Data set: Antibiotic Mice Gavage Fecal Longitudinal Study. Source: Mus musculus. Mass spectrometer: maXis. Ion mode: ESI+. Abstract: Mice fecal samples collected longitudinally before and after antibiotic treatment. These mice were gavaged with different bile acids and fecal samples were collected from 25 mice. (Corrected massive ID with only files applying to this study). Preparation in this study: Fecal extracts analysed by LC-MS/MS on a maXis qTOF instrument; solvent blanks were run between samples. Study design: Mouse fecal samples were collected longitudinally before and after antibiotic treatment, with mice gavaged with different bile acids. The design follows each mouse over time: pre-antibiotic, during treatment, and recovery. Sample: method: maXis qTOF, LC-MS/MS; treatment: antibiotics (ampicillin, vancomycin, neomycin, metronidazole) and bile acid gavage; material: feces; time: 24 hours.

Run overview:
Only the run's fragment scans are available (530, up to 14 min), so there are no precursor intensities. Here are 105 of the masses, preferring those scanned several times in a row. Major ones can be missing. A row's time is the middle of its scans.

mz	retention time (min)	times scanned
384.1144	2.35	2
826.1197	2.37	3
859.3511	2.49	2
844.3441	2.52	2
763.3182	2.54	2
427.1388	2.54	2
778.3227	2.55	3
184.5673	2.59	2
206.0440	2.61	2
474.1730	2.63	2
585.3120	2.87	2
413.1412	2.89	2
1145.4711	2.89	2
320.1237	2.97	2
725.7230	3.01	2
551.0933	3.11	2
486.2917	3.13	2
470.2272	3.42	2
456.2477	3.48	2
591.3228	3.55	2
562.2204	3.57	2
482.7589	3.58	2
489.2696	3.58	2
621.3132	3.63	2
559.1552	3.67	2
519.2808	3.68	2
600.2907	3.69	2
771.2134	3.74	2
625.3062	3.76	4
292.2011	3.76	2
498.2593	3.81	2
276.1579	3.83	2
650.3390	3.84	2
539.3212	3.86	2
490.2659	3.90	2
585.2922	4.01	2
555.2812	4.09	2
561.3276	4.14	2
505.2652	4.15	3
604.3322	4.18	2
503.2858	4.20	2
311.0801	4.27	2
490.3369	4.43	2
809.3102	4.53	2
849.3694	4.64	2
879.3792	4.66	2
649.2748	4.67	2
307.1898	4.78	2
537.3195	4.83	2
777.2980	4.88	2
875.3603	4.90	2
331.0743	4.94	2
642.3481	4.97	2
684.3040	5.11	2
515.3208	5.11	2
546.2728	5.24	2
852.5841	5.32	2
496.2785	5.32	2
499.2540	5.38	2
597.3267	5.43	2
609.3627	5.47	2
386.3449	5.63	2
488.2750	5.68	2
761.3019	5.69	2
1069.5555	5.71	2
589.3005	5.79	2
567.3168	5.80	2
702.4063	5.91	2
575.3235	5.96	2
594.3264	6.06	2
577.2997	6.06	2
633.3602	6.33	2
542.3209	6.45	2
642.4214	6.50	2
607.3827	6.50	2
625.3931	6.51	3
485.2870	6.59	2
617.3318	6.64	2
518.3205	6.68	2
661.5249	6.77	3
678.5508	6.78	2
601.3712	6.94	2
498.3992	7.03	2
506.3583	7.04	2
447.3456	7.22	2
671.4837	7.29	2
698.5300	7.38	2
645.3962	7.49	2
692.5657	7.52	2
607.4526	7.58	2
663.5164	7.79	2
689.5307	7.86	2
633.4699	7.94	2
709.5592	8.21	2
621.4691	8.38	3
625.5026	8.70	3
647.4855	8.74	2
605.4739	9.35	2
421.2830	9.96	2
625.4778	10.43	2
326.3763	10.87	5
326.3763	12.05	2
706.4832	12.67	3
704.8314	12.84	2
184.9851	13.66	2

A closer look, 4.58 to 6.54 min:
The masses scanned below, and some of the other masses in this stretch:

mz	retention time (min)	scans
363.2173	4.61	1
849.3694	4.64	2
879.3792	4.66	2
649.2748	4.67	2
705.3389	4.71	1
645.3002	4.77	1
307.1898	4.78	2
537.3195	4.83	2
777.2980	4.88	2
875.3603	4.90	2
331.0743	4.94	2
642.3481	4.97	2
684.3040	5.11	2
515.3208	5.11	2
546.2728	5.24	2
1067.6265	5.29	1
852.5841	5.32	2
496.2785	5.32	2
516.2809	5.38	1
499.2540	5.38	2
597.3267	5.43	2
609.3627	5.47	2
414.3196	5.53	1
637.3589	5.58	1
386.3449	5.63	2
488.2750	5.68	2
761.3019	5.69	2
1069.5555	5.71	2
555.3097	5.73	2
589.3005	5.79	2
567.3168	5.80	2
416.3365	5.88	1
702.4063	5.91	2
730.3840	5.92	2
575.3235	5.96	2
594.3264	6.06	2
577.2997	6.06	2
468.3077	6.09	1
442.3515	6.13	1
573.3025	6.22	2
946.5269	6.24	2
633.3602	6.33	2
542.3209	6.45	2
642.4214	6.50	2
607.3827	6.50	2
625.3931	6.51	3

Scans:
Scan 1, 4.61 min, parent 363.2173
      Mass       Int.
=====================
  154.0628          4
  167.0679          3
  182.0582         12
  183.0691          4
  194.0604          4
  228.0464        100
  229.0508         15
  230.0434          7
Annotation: Ion formula probably C21H31O5+. A better scan would help confirm this. Much of the strong signal is not assigned to this ion.

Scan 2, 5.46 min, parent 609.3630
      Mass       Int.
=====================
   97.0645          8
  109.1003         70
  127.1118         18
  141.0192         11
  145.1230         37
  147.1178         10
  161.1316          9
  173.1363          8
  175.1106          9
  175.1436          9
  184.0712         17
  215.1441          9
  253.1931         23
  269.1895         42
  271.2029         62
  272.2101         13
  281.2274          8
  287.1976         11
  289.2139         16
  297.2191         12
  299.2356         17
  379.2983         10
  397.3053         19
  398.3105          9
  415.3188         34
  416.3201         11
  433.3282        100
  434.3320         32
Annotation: C33H53O10+; most likely C33H52O10 as [M+H]+. No structure assigned. Estimated probability 0.78.
Peak formulas, by exact mass: 97.0645 C6H9O+ | 109.1003 C8H13+ | 127.1118 C8H15O+ | 145.1230 C8H17O2+ | 161.1316 C12H17+ | 175.1106 C12H15O+ | 253.1931 C19H25+ | 269.1895 C19H25O+ | 281.2274 C21H29+ | 289.2139 C19H29O2+ | 297.2191 C21H29O+ | 299.2356 C21H31O+ | 379.2983 C27H39O+ | 415.3188 C27H43O3+ | 433.3282 C27H45O4+

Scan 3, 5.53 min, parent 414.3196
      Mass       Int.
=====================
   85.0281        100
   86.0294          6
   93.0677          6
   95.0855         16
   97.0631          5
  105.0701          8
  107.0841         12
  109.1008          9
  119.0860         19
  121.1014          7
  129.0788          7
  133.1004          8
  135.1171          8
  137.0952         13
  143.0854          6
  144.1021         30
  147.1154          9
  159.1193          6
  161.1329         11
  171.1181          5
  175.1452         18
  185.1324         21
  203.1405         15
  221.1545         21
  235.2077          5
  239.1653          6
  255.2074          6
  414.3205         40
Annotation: Fragments are those of a acylcarnitine. Mass fits CAR 16:1;O, C23H43NO5, as [M+H]+.
Peak formulas, by exact mass: 85.0281 C4H5O2+ | 95.0855 C7H11+ | 105.0701 C8H9+ | 109.1008 C8H13+ | 119.0860 C9H11+ | 121.1014 C9H13+ | 133.1004 C10H13+ | 135.1171 C10H15+ | 137.0952 C9H13O+ | 143.0854 C11H11+ | 144.1021 C7H14NO2+ | 161.1329 C12H17+ | 185.1324 C14H17+ | 221.1545 C14H21O2+ | 414.3205 precursor

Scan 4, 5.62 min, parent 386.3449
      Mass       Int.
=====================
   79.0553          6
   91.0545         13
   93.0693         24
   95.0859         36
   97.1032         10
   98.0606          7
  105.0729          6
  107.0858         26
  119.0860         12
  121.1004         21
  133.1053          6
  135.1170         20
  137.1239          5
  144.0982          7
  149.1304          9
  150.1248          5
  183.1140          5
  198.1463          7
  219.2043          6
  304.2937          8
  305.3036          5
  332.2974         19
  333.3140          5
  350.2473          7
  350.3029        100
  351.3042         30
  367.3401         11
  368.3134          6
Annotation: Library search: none. Formula: undetermined. By mass alone: 135.1170 C10H15+, 121.1004 C9H13+, 119.0860 C9H11+, 107.0858 C8H11+, 98.0606 C5H8NO+, 95.0859 C7H11+, 93.0693 C7H9+, 91.0545 C7H7+.

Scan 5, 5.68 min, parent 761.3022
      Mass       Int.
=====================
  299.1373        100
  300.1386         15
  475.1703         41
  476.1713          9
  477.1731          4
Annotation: Tentatively Bilirubin glucuronide, C=CC1=C(C)C(=Cc2[nH]c(Cc3[nH]c(C=C4NC(=O)C(C)=C4C=C)c(C)c3CCC(=O)O)c(CCC(=O)OC3OC(C(=O)O)C(O)C(O)C3O)c2C)NC1=O or a related isomer (C39H44N4O12, [M+H]+). Estimated probability 0.53. Likely class: Tetrapyrroles and derivatives.
Candidates for C39H44N4O12 [M+H]+, with the chance of each: Bilirubin glucuronide, C=CC1=C(C)C(=Cc2[nH]c(Cc3[nH]c(C=C4NC(=O)C(C)=C4C=C)c(C)c3CCC(=O)O)c(CCC(=O)OC3OC(C(=O)O)C(O)C(O)C3O)c2C)NC1=O 0.23 | mono(glucosyluronic acid)bilirubin, C=CC1=C(C)C(=Cc2[nH]c(Cc3[nH]c(C=C4NC(=O)C(C)=C4C=C)c(C)c3CCC(=O)OC3OC(C(=O)O)C(O)C(O)C3O)c(CCC(=O)O)c2C)NC1=O 0.21 | C=CC1=C(C)C(=Cc2[nH]c(Cc3[nH]c(C=C4NC(=O)C(C)=C4C=C)c(C)c3CCC(=O)O)c(CCC(=O)OC3C(O)C(O)OC(C(=O)O)C3O)c2C)NC1=O 0.03 | C=CC1=C(C)C(=Cc2[nH]c(Cc3[nH]c(C=C4NC(=O)C(C)=C4C=C)c(C)c3CCC(=O)O)c(CCC(=O)OC3C(O)OC(C(=O)O)C(O)C3O)c2C)NC1=O 0.03 | other 0.50
Peak formulas, by exact mass: 299.1373 C17H19N2O3+ | 475.1703 C23H27N2O9+

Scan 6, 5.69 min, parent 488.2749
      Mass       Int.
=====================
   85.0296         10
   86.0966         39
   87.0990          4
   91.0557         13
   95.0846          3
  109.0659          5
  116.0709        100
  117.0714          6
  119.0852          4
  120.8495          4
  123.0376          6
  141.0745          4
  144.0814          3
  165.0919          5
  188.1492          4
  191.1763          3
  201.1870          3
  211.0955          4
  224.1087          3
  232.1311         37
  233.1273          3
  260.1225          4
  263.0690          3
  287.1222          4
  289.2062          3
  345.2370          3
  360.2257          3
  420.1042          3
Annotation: C26H38N3O6+; most likely C26H37N3O6 as [M+H]+. No structure assigned. A better scan would help confirm this. Estimated probability 0.73.
Peak formulas, by exact mass: 86.0966 C5H12N+ | 116.0709 C5H10NO2+ | 119.0852 C9H11+ | 287.1222 C12H19N2O6+

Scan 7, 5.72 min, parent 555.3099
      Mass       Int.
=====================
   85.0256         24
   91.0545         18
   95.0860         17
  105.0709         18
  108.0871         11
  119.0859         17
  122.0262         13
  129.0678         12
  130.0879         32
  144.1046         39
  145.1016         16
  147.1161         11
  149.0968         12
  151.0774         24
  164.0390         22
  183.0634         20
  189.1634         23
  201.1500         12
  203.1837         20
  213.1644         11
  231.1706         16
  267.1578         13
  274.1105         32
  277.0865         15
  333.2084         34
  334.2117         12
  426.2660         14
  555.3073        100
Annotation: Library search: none. Formula: undetermined. Neutral losses: C5H7NO3 to 426.2660. By mass alone: 147.1161 C11H15+, 145.1016 C11H13+, 119.0859 C9H11+, 95.0860 C7H11+, 91.0545 C7H7+.

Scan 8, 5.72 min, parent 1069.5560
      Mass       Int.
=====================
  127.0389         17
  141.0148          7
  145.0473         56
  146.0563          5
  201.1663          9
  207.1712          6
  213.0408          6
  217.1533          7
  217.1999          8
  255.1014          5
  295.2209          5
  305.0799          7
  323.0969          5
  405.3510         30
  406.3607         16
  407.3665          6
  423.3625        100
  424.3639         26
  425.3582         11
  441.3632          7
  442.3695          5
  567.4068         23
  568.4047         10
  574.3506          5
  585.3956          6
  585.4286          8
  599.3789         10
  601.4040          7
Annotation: [M+H]+ of C54H84O21; probably Soyasaponin bg, CC1=C(O)C(=O)CC(OC2CC(C)(C)CC3C4=CCC5C6(C)CCC(OC7OC(C(=O)O)C(O)C(O)C7OC7OC(CO)C(O)C(O)C7OC7OC(C)C(O)C(O)C7O)C(C)(CO)C6CCC5(C)C4(C)CCC23C)O1 or a near isomer. Estimated probability 0.81.
Peak formulas, by exact mass: 127.0389 C6H7O3+ | 255.1014 C16H15O3+ | 305.0799 C19H13O4+ | 323.0969 C12H19O10+ | 405.3510 C30H45+ | 406.3607 C30H46+• | 423.3625 C30H47O+ | 599.3789 C32H55O10+

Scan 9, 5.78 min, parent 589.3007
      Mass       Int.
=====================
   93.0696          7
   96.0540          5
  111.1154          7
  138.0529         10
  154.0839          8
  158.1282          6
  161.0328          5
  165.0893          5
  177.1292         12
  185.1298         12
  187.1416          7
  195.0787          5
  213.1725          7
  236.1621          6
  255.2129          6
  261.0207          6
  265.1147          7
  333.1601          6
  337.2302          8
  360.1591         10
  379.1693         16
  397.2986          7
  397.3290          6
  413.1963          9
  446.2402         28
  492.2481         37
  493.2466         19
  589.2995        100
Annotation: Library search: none. Formula: undetermined. By mass alone: 158.1282 C7H16N3O+, 93.0696 C7H9+.

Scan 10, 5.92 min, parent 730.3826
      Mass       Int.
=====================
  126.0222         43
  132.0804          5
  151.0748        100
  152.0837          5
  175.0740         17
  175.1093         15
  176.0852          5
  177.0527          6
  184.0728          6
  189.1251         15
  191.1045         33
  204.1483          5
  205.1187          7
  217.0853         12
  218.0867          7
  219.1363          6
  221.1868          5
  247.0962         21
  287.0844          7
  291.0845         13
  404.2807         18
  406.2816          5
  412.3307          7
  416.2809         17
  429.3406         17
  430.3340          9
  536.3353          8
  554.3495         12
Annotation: Ion formula probably C36H60NO12S+. Estimated probability 0.72.
Candidates for C36H59NO12S [M+H]+, with the chance of each: Cc1c(OC2OC(C(=O)O)C(O)C(O)C2O)cc2c(c1C)OC(C)(CCCC(C)CCCC(C)CCCC(C)C(=O)NCCS(=O)(=O)O)CC2 (in silico) 0.17 | other 0.83
Peak formulas, by exact mass: 126.0222 C2H8NO3S+ | 132.0804 C9H10N+ | 151.0748 C9H11O2+ | 175.0740 C11H11O2+ | 217.0853 C13H13O3+ | 219.1363 C14H19O2+ | 247.0962 C14H15O4+ | 406.2816 C20H40NO7+ | 429.3406 C25H49O3S+ | 430.3340 C24H48NO3S+ | 536.3353 C33H46NO5+ | 554.3495 C30H52NO6S+

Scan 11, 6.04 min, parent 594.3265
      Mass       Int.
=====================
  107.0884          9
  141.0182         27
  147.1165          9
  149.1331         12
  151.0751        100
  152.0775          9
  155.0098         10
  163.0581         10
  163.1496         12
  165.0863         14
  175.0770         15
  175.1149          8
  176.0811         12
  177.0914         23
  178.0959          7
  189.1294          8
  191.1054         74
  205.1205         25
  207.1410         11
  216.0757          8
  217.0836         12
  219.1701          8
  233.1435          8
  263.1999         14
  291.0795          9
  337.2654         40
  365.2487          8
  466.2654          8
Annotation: Ion formula probably C31H48NO10+. This ion alone may not settle the call. Estimated probability 0.74.
Peak formulas, by exact mass: 141.0182 C6H5O4+ | 147.1165 C11H15+ | 149.1331 C11H17+ | 151.0751 C9H11O2+ | 177.0914 C11H13O2+ | 191.1054 C12H15O2+ | 263.1999 C17H27O2+ | 365.2487 C25H33O2+ | 466.2654 C21H40NO10+

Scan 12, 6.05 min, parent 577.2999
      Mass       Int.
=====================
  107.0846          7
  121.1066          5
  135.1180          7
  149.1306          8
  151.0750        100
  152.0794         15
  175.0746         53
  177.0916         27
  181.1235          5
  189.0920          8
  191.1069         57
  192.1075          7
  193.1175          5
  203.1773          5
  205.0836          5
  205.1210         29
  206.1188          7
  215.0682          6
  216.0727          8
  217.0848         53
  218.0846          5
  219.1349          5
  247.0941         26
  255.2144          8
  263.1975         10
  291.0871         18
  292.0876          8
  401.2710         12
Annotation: Ion formula probably C31H45O10+. Estimated probability 0.63.
Peak formulas, by exact mass: 107.0846 C8H11+ | 151.0750 C9H11O2+ | 175.0746 C11H11O2+ | 177.0916 C11H13O2+ | 191.1069 C12H15O2+ | 205.1210 C13H17O2+ | 217.0848 C13H13O3+ | 291.0871 C15H15O6+

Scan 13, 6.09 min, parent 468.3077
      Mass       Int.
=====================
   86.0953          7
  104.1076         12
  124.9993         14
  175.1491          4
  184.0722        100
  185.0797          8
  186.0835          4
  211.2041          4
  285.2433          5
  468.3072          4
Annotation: LPC 14:0, C22H46NO7P, [M+H]+; lysophosphatidylcholine by its class-specific fragments. Branching and the place of the chain on the backbone are not determined.
Peak formulas, by exact mass: 86.0953 C5H12N+ | 104.1076 C5H14NO+ | 124.9993 C2H6O4P+ | 184.0722 C5H15NO4P+ | 185.0797 C9H13O4+ | 285.2433 C17H33O3+ | 468.3072 precursor

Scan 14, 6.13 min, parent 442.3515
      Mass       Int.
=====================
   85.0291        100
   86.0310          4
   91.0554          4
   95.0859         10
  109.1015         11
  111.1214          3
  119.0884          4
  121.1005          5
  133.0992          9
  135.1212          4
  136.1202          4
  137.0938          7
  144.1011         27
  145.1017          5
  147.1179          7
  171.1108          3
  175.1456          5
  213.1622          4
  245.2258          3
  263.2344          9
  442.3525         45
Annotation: CAR 18:1;O, C25H47NO5, [M+H]+; acylcarnitine by its class-specific fragments.
Peak formulas, by exact mass: 85.0291 C4H5O2+ | 95.0859 C7H11+ | 109.1015 C8H13+ | 121.1005 C9H13+ | 144.1011 C7H14NO2+ | 213.1622 C16H21+ | 442.3525 precursor

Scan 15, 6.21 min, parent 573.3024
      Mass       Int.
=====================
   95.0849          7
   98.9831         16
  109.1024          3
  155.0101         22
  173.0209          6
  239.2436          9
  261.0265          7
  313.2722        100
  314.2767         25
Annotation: Probably LPI 16:0, C25H49O12P, as [M+H]+. Estimated probability 0.85.
Peak formulas, by exact mass: 95.0849 C7H11+ | 98.9831 H4O4P+ | 155.0101 C3H8O5P+ | 173.0209 C3H10O6P+ | 313.2722 C19H37O3+

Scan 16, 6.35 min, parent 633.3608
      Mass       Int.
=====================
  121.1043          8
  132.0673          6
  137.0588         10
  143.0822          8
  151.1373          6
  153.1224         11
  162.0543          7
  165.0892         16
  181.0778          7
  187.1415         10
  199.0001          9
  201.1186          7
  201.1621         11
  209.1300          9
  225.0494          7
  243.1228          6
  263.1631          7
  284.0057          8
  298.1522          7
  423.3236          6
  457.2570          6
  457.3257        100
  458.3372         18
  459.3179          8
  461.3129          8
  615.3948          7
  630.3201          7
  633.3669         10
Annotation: Ion formula probably C33H54NaO10+. Estimated probability 0.76.
Peak formulas, by exact mass: 137.0588 C8H9O2+ | 165.0892 C8H14NaO2+ | 243.1228 C12H19O5+ | 263.1631 C16H23O3+ | 457.2570 C25H38NaO6+ | 457.3257 C27H46NaO4+ | 633.3669 precursor

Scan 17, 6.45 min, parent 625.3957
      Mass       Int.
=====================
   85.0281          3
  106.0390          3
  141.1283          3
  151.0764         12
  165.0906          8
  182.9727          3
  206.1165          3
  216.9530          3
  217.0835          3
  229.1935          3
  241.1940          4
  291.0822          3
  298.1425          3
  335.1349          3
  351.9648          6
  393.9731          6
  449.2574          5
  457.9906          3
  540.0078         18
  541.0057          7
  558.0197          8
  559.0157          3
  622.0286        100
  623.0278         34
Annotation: Ion formula probably C34H57O10+. A better scan would help confirm this. Much of the strong signal is not assigned to this ion.

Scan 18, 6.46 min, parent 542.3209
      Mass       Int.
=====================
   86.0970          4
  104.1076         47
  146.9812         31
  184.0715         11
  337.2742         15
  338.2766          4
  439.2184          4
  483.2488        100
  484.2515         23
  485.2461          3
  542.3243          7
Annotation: C26H50NNaO7P+; most likely C26H50NO7P as [M+Na]+. No structure assigned. Estimated probability 0.99. Likely class: Glycerophospholipids.
Peak formulas, by exact mass: 86.0970 C5H12N+ | 104.1076 C5H14NO+ | 146.9812 C2H5NaO4P+ | 337.2742 C21H37O3+ | 483.2488 C23H41NaO7P+ | 542.3243 precursor

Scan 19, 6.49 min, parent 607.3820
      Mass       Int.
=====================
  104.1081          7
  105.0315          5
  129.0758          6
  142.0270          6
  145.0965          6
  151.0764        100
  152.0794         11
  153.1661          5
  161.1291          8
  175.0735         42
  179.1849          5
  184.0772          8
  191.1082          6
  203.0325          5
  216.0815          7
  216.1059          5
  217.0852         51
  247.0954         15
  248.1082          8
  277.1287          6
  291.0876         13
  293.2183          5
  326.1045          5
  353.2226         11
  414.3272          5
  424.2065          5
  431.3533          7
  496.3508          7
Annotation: Ion formula probably C34H55O9+. A better scan would help confirm this.

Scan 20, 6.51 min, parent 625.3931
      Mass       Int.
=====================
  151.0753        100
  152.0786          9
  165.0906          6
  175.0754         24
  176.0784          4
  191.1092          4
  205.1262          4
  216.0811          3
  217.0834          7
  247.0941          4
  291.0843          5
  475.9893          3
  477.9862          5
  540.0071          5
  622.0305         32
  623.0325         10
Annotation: C34H57O10+; most likely C34H56O10 as [M+H]+. No structure assigned. Estimated probability 0.89.
Peak formulas, by exact mass: 151.0753 C9H11O2+ | 165.0906 C10H13O2+ | 175.0754 C11H11O2+ | 291.0843 C15H15O6+

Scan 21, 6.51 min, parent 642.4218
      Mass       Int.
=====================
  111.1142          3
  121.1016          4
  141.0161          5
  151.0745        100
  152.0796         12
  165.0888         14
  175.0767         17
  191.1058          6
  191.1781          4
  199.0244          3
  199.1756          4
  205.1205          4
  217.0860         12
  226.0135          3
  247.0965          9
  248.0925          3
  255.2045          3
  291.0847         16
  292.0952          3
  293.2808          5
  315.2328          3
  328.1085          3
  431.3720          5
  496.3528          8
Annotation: Elutes with scan 20, and the two masses fit one molecule, C34H56O10, as [M+H]+ there and [M+NH4]+ here. The ion is then C34H60NO10+.
Peak formulas, by exact mass: 151.0745 C9H11O2+ | 191.1058 C12H15O2+ | 217.0860 C13H13O3+ | 247.0965 C14H15O4+ | 291.0847 C15H15O6+ | 431.3720 C25H51O5+

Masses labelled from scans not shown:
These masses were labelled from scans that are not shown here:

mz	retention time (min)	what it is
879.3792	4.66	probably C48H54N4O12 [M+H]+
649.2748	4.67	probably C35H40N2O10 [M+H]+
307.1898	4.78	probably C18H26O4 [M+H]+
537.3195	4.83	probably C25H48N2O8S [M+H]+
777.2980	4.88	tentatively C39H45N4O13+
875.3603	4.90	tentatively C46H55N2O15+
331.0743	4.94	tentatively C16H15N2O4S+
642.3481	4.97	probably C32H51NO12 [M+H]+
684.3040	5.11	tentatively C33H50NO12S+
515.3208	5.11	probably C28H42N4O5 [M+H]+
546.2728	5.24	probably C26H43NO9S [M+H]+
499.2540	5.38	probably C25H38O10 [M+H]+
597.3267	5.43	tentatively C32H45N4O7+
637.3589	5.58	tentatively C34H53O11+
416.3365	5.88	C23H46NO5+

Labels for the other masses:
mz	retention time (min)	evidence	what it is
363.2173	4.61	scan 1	tentatively C21H31O5+ (the spectrum may be mixed)
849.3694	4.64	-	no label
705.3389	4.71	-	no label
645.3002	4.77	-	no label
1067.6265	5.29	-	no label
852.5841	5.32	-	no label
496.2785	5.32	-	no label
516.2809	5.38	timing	probably [M+NH4]+ of the molecule that gives 499.2540 (C25H38O10)
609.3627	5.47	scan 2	probably C33H52O10 [M+H]+
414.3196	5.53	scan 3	CAR 16:1;O, C23H43NO5 [M+H]+
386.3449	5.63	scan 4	no label
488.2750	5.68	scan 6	probably C26H37N3O6 [M+H]+
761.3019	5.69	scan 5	tentatively Bilirubin glucuronide or an isomer, C39H44N4O12 [M+H]+
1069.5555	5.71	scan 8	likely Soyasaponin bg or an isomer, C54H84O21 [M+H]+
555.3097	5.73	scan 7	no label
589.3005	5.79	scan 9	no label
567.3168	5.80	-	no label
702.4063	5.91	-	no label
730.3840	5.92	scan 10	tentatively C36H60NO12S+
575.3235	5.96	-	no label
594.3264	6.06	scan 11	tentatively C31H48NO10+
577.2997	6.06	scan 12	tentatively C31H45O10+
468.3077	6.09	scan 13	LPC 14:0, C22H46NO7P [M+H]+
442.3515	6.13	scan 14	CAR 18:1;O, C25H47NO5 [M+H]+
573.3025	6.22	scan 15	likely LPI 16:0, C25H49O12P [M+H]+
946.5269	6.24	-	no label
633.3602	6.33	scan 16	tentatively C33H54NaO10+
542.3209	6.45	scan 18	probably C26H50NO7P [M+Na]+
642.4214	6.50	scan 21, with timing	probably [M+NH4]+ of the molecule that gives 625.3931 (C34H56O10)
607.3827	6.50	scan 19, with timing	probably [M+H-H2O]+ of the molecule that gives 625.3931 (C34H56O10)
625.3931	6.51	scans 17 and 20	probably C34H56O10 [M+H]+

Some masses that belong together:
- At 5.38 min, 2 masses probably come from one molecule, C25H38O10: 499.2540 [M+H]+ and 516.2809 [M+NH4]+.
- At 6.51 min, 3 masses probably come from one molecule, C34H56O10: 625.3931 [M+H]+, 642.4214 [M+NH4]+ and 607.3827 [M+H-H2O]+.